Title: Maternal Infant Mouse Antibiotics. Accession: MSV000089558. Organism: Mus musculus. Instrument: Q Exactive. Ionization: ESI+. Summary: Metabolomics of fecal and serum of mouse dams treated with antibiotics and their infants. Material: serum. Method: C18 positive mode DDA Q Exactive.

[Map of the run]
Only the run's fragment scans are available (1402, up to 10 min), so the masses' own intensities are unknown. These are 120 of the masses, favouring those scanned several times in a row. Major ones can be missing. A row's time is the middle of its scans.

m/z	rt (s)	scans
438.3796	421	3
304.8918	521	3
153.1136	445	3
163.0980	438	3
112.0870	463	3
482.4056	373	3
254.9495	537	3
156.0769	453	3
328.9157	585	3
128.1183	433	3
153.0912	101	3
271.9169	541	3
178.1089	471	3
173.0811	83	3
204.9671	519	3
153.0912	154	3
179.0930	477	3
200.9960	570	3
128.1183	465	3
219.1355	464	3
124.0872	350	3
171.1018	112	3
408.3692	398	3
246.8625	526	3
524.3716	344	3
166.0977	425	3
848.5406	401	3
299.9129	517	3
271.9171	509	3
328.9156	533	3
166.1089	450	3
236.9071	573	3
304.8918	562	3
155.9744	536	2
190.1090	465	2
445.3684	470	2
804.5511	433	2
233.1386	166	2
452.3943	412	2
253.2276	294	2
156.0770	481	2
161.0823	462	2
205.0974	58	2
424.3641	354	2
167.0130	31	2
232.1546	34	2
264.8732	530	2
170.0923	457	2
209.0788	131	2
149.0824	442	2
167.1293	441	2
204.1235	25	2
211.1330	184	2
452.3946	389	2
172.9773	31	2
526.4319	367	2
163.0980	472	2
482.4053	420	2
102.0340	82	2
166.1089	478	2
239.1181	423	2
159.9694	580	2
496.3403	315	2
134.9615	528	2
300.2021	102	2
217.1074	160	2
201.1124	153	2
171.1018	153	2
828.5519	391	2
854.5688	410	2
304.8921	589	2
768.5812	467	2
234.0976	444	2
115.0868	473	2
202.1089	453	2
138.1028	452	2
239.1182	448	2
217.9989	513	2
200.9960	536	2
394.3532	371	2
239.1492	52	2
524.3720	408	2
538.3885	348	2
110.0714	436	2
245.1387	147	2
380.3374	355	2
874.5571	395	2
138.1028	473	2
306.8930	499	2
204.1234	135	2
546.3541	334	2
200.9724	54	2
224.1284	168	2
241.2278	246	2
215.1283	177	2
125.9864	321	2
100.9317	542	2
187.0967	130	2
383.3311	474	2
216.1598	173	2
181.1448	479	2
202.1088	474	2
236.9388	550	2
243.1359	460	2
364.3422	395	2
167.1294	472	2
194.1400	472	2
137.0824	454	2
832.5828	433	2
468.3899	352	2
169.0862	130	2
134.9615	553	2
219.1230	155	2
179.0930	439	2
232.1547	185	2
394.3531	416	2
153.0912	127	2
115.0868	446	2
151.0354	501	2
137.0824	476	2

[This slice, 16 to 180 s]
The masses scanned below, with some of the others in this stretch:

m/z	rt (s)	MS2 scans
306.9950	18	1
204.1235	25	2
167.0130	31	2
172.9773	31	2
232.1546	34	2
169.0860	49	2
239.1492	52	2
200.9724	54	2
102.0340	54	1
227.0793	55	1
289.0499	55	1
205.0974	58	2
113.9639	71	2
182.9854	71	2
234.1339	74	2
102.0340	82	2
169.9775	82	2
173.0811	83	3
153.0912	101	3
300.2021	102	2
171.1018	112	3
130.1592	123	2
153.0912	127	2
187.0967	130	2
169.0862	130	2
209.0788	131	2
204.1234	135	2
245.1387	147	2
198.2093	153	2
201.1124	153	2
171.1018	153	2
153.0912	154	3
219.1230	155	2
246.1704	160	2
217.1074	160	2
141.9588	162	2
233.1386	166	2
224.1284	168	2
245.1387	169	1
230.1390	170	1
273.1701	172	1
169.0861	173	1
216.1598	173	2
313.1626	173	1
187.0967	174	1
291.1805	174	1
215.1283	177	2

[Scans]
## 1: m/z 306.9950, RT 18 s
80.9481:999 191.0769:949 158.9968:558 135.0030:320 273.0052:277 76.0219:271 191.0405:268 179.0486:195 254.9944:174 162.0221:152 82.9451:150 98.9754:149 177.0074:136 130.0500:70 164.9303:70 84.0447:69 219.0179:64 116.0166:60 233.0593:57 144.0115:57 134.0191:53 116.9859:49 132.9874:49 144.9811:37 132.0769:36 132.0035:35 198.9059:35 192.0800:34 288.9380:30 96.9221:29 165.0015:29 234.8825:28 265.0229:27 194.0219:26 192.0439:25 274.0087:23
By mass alone: 84.0447 C4H6NO+. No formula scored well. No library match.

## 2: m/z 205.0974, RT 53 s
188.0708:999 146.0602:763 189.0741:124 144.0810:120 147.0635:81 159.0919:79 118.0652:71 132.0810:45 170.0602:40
Tryptophan, C11H12N2O2, [M+H]+, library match (level 2). SMILES NC(Cc1c[nH]c2ccccc12)C(=O)O Ambiguous: O=C(O)CNCc1c[nH]c2ccccc12 fits too. Belongs to Organoheterocyclic compounds / Indoles and derivatives.
Fragment ions:
  m/z 118.0652 C8H8N+ (loss of C3H5NO2)
  m/z 132.0810 C9H10N+ (loss of C2H3NO2)
  m/z 144.0810 C10H10N+ (loss of CH3NO2)
  m/z 146.0602 C9H8NO+ (loss of C2H5NO)
  m/z 159.0919 C10H11N2+ (loss of CH2O2)
  m/z 170.0602 C11H8NO+ (loss of H2O + NH3)
  m/z 188.0708 C11H10NO2+ (loss of NH3)

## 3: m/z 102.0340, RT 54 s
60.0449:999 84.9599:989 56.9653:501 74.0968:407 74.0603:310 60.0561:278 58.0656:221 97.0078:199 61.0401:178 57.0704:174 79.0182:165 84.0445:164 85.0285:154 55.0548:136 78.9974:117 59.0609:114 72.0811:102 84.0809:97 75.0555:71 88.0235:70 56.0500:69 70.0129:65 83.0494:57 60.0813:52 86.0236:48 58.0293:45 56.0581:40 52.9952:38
No formula scored well. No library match.

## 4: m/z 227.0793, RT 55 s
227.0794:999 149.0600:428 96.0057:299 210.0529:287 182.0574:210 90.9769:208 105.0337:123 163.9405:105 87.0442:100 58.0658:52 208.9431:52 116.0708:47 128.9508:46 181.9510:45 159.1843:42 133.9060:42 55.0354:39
Elutes with scan 2, and the two masses fit one molecule, C11H12N2O2, as [M+H]+ there and [M+Na]+ here. Tentatively Tryptophan, NC(Cc1c[nH]c2ccccc12)C(=O)O (C11H12N2O2, [M+Na]+). (p = 0.56). Likely class: Indoles and derivatives.
Fragment ions:
  m/z 58.0658 C3H8N+
  m/z 87.0442 C4H7O2+
  m/z 96.0057 C2H3NNaO2+
  m/z 105.0337 C7H5O+
  m/z 116.0708 C5H10NO2+
  m/z 149.0600 C9H9O2+ (loss of C2H3N2Na)
  m/z 182.0574 C10H9NNaO+ (loss of CH3NO)
  m/z 210.0529 C11H9NNaO2+ (loss of NH3)
  m/z 227.0794 C11H12N2NaO2+ (precursor)
Candidates for C11H12N2O2 [M+Na]+, with the chance of each:
  Tryptophan, NC(Cc1c[nH]c2ccccc12)C(=O)O (0.56)
  Isotryptophan, NC(Cc1cc2ccccc2[nH]1)C(=O)O (0.03)
  not listed (0.41)

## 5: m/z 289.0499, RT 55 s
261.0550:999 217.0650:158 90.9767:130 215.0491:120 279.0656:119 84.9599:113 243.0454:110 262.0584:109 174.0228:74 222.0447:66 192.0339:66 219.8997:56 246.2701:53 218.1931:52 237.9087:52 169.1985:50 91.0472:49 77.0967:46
Neutral losses: CO to 261.0550, CH2O2 to 243.0454, C2H2O3 to 215.0491. No formula scored well. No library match.

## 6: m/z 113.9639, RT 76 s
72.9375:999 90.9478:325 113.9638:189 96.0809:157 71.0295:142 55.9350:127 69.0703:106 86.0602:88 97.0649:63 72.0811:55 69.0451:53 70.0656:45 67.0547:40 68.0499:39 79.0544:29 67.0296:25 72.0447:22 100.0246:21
Probably not a sample metabolite as such: iron adduct ion, FeC2H4NO+. (p = 0.97)

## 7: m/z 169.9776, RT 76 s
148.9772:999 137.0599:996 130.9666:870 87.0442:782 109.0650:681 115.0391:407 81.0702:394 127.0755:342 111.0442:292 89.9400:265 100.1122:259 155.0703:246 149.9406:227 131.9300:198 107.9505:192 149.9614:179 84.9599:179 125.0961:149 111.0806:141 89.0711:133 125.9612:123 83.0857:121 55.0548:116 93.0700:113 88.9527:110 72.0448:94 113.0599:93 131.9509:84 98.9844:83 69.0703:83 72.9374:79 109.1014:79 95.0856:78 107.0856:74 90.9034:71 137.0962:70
Likely inorganic or metal-containing ion. A better scan would help confirm this. (p = 0.78)

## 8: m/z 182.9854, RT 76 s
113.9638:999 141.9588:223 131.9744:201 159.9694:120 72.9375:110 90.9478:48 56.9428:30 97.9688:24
Likely inorganic or metal-containing ion. (p = 0.80)

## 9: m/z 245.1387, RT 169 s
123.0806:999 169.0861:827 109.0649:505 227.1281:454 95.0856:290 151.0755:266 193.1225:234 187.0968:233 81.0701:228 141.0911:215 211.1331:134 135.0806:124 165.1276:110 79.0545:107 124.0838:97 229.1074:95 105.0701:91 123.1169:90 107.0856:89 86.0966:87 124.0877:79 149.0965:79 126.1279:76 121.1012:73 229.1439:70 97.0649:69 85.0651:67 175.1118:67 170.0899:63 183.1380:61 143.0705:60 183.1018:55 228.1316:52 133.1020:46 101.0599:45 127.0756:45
Ion formula C12H21O5+; adduct and structure open. (p = 0.99).
Fragment ions:
  m/z 79.0545 C6H7+
  m/z 81.0701 C6H9+
  m/z 85.0651 C5H9O+
  m/z 95.0856 C7H11+
  m/z 97.0649 C6H9O+
  m/z 101.0599 C5H9O2+
  m/z 105.0701 C8H9+
  m/z 107.0856 C8H11+
  m/z 109.0649 C7H9O+
  m/z 121.1012 C9H13+
  m/z 123.0806 C8H11O+
  m/z 123.1169 C9H15+
  m/z 127.0756 C7H11O2+
  m/z 133.1020 C10H13+
  m/z 135.0806 C9H11O+
  m/z 141.0911 C8H13O2+
  m/z 143.0705 C7H11O3+
  m/z 149.0965 C10H13O+
  m/z 151.0755 C9H11O2+
  m/z 165.1276 C11H17O+ (loss of CH4O4)
  m/z 169.0861 C9H13O3+ (loss of C3H8O2)
  m/z 183.1018 C10H15O3+ (loss of C2H6O2)
  m/z 183.1380 C11H19O2+ (loss of CH2O3)
  m/z 187.0968 C9H15O4+ (loss of C3H6O)
  m/z 227.1281 C12H19O4+ (loss of H2O)
  m/z 229.1074 C11H17O5+ (loss of CH4)

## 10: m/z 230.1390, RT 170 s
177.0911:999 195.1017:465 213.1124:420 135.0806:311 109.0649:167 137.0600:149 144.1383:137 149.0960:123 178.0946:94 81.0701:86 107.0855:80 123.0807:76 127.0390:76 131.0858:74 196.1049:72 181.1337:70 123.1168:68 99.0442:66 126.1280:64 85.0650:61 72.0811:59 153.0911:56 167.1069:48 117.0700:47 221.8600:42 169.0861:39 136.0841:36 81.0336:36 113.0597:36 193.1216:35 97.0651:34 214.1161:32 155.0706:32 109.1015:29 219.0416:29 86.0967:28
Ion formula C11H20NO4+; adduct and structure open. (p = 1.00).
Fragment ions:
  m/z 81.0701 C6H9+
  m/z 85.0650 C5H9O+
  m/z 99.0442 C5H7O2+
  m/z 107.0855 C8H11+
  m/z 109.0649 C7H9O+
  m/z 117.0700 C9H9+
  m/z 123.0807 C8H11O+
  m/z 123.1168 C9H15+
  m/z 127.0390 C6H7O3+
  m/z 131.0858 C10H11+
  m/z 135.0806 C9H11O+
  m/z 137.0600 C8H9O2+
  m/z 149.0960 C10H13O+
  m/z 153.0911 C9H13O2+ (loss of C2H7NO2)
  m/z 167.1069 C10H15O2+ (loss of CH5NO2)
  m/z 177.0911 C11H13O2+ (loss of 2 H2O + NH3)
  m/z 195.1017 C11H15O3+ (loss of H2O + NH3)
  m/z 213.1124 C11H17O4+ (loss of NH3)

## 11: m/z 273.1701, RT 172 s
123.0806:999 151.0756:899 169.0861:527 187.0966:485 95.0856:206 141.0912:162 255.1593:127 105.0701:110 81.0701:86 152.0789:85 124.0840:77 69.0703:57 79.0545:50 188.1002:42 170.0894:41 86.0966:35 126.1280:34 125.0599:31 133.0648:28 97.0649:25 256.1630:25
Ion formula C14H25O5+; adduct and structure open. (p = 0.99).
Fragment ions:
  m/z 69.0703 C5H9+
  m/z 79.0545 C6H7+
  m/z 81.0701 C6H9+
  m/z 95.0856 C7H11+
  m/z 105.0701 C8H9+
  m/z 123.0806 C8H11O+
  m/z 141.0912 C8H13O2+
  m/z 169.0861 C9H13O3+
  m/z 187.0966 C9H15O4+ (loss of C5H10O)
  m/z 255.1593 C14H23O4+ (loss of H2O)

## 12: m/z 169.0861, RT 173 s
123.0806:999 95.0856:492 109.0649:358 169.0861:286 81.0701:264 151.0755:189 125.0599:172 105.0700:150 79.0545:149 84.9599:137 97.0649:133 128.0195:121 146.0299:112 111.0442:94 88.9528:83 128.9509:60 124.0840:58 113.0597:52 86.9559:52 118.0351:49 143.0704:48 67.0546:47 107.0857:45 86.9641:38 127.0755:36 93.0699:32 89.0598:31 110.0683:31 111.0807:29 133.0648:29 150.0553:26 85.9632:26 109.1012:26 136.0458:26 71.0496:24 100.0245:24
Ion formula C9H13O3+; adduct and structure open. (p = 1.00).
Fragment ions:
  m/z 67.0546 C5H7+
  m/z 79.0545 C6H7+ (loss of C3H6O3)
  m/z 81.0701 C6H9+ (loss of C3H4O3)
  m/z 95.0856 C7H11+ (loss of C2H2O3)
  m/z 97.0649 C6H9O+ (loss of C3H4O2)
  m/z 105.0700 C8H9+ (loss of CH2O2 + H2O)
  m/z 107.0857 C8H11+ (loss of CH2O3)
  m/z 109.0649 C7H9O+ (loss of C2H4O2)
  m/z 111.0442 C6H7O2+ (loss of C3H6O)
  m/z 113.0597 C6H9O2+ (loss of C3H4O)
  m/z 123.0806 C8H11O+ (loss of CH2O2)
  m/z 125.0599 C7H9O2+ (loss of C2H4O)
  m/z 143.0704 C7H11O3+ (loss of C2H2)
  m/z 151.0755 C9H11O2+ (loss of H2O)
  m/z 169.0861 C9H13O3+ (precursor)

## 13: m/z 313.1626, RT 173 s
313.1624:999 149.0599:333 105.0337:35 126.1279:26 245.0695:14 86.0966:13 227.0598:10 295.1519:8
Likely formula C14H26O6 ([M+Na]+, ion C14H26NaO6+). This ion alone may not settle the call. (p = 0.92).
Fragment ions:
  m/z 105.0337 C7H5O+
  m/z 149.0599 C9H9O2+
  m/z 313.1624 C14H26NaO6+ (precursor)

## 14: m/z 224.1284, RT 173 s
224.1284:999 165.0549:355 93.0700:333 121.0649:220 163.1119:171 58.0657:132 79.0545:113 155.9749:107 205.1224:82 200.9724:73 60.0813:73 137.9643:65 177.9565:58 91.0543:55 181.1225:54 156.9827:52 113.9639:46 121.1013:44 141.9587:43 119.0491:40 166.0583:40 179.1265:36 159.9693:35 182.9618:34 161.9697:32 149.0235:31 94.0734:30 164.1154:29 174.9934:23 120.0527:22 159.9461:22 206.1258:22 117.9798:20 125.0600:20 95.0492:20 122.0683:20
Ion formula C12H18NO3+; adduct and structure open. (p = 1.00).
Fragment ions:
  m/z 58.0657 C3H8N+
  m/z 60.0813 C3H10N+
  m/z 79.0545 C6H7+
  m/z 91.0543 C7H7+
  m/z 93.0700 C7H9+
  m/z 95.0492 C6H7O+
  m/z 119.0491 C8H7O+
  m/z 121.0649 C8H9O+
  m/z 121.1013 C9H13+
  m/z 125.0600 C7H9O2+ (loss of C5H9NO)
  m/z 163.1119 C11H15O+ (loss of CH3NO2)
  m/z 165.0549 C9H9O3+ (loss of C3H9N)
  m/z 181.1225 C11H17O2+ (loss of HNCO)
  m/z 224.1284 C12H18NO3+ (precursor)

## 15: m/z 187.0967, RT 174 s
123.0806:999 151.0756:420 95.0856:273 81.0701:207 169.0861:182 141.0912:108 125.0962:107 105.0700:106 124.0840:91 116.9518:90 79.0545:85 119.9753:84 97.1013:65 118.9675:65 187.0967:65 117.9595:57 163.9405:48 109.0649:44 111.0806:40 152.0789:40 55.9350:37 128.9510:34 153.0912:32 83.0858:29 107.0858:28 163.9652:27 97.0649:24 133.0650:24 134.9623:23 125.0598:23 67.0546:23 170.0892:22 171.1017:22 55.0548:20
Ion formula C9H15O4+; adduct and structure open. (p = 1.00).
Fragment ions:
  m/z 79.0545 C6H7+
  m/z 81.0701 C6H9+
  m/z 95.0856 C7H11+ (loss of C2H4O4)
  m/z 97.1013 C7H13+ (loss of C2H2O4)
  m/z 105.0700 C8H9+
  m/z 109.0649 C7H9O+ (loss of C2H6O3)
  m/z 111.0806 C7H11O+ (loss of C2H4O3)
  m/z 123.0806 C8H11O+ (loss of CH2O2 + H2O)
  m/z 125.0962 C8H13O+ (loss of CH2O3)
  m/z 141.0912 C8H13O2+ (loss of CH2O2)
  m/z 151.0756 C9H11O2+ (loss of 2 H2O)
  m/z 169.0861 C9H13O3+ (loss of H2O)
  m/z 187.0967 C9H15O4+ (precursor)

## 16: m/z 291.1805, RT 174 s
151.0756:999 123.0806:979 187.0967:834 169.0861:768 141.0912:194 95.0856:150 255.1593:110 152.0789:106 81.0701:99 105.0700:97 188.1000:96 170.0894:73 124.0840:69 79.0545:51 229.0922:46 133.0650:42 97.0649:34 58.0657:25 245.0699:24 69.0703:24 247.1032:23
Comes out with scan 13, and the two masses fit one molecule, C14H26O6, as [M+Na]+ there and [M+H]+ here. That would make the ion C14H27O6+.
Fragment ions:
  m/z 79.0545 C6H7+
  m/z 81.0701 C6H9+
  m/z 95.0856 C7H11+
  m/z 105.0700 C8H9+
  m/z 123.0806 C8H11O+
  m/z 133.0650 C9H9O+
  m/z 141.0912 C8H13O2+
  m/z 151.0756 C9H11O2+
  m/z 187.0967 C9H15O4+
  m/z 255.1593 C14H23O4+ (loss of 2 H2O)

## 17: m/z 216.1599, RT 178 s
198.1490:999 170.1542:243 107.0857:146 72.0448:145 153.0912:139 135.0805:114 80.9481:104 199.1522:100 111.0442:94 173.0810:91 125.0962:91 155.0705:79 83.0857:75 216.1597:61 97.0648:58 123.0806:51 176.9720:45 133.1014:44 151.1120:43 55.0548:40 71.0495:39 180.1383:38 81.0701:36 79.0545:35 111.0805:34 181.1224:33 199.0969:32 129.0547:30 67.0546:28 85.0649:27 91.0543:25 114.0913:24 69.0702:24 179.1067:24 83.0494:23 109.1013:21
Likely formula C11H21NO3 ([M+H]+, ion C11H22NO3+). (p = 0.87).
Fragment ions:
  m/z 55.0548 C4H7+
  m/z 72.0448 C3H6NO+
  m/z 83.0857 C6H11+
  m/z 97.0648 C6H9O+
  m/z 107.0857 C8H11+
  m/z 111.0442 C6H7O2+
  m/z 123.0806 C8H11O+
  m/z 125.0962 C8H13O+ (loss of C3H9NO2)
  m/z 133.1014 C10H13+
  m/z 135.0805 C9H11O+
  m/z 151.1120 C10H15O+
  m/z 153.0912 C9H13O2+
  m/z 170.1542 C10H20NO+ (loss of CH2O2)
  m/z 198.1490 C11H20NO2+ (loss of H2O)
  m/z 216.1597 C11H22NO3+ (precursor)
Candidates for C11H21NO3 [M+H]+, with the chance of each:
  CN(C)C(=O)CCCCCCCC(=O)O (in silico) (0.19)
  Ala-C8:0, CCCCCCCC(=O)NC(C)C(=O)O (0.03)
  not listed (0.78)

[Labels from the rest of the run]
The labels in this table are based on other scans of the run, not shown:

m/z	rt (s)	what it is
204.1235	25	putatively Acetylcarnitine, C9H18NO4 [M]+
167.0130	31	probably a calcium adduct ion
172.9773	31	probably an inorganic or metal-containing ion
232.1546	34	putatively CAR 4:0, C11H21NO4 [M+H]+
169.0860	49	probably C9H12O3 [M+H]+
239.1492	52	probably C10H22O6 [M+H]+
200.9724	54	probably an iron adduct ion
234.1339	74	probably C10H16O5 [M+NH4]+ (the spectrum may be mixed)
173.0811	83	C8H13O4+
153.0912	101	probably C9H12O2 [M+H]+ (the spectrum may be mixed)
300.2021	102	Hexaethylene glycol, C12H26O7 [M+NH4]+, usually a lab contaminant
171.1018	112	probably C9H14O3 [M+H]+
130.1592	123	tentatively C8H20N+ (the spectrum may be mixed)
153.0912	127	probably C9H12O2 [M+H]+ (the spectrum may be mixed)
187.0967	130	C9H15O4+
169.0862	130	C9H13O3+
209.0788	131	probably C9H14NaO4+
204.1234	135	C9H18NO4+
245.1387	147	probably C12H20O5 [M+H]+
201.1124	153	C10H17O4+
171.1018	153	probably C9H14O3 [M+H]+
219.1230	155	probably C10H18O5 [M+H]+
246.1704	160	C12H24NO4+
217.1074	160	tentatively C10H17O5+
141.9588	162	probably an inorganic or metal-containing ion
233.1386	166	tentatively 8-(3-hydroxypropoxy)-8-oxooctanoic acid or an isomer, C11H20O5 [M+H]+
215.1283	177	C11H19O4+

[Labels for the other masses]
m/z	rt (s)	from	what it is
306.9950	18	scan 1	unassigned
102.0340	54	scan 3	unassigned
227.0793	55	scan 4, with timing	probably [M+Na]+ of the molecule that gives 205.0974 (putatively Tryptophan or an isomer)
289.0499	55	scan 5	unassigned
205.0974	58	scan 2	putatively Tryptophan or an isomer, C11H12N2O2 [M+H]+
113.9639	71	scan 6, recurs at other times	probably an iron adduct ion (perhaps background, or a peak's tail)
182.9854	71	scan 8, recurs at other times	probably an inorganic or metal-containing ion (perhaps background, or a peak's tail)
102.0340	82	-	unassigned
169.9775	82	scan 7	probably an inorganic or metal-containing ion
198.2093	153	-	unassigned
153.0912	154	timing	probably [M+H-H2O]+ of the molecule that gives 171.1018 (C9H14O3)
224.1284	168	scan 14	C12H18NO3+
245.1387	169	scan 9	C12H21O5+
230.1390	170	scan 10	C11H20NO4+
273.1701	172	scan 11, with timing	probably [M+H-H2O]+ of the molecule that gives 291.1805 (C14H26O6)
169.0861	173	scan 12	C9H13O3+
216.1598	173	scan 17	probably C11H21NO3 [M+H]+
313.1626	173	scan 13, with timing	probably [M+Na]+ of the molecule that gives 291.1805 (C14H26O6)
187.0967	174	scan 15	C9H15O4+
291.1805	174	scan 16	probably C14H26O6 [M+H]+

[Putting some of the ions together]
- At 58 s, 2 masses probably come from one molecule, putatively Tryptophan or an isomer (C11H12N2O2): 205.0974 [M+H]+ and 227.0793 [M+Na]+.
- At 153 s, 2 masses probably come from one molecule, C9H14O3: 171.1018 [M+H]+ and 153.0912 [M+H-H2O]+.
- At 174 s, 3 masses probably come from one molecule, C14H26O6: 291.1805 [M+H]+, 313.1626 [M+Na]+ and 273.1701 [M+H-H2O]+.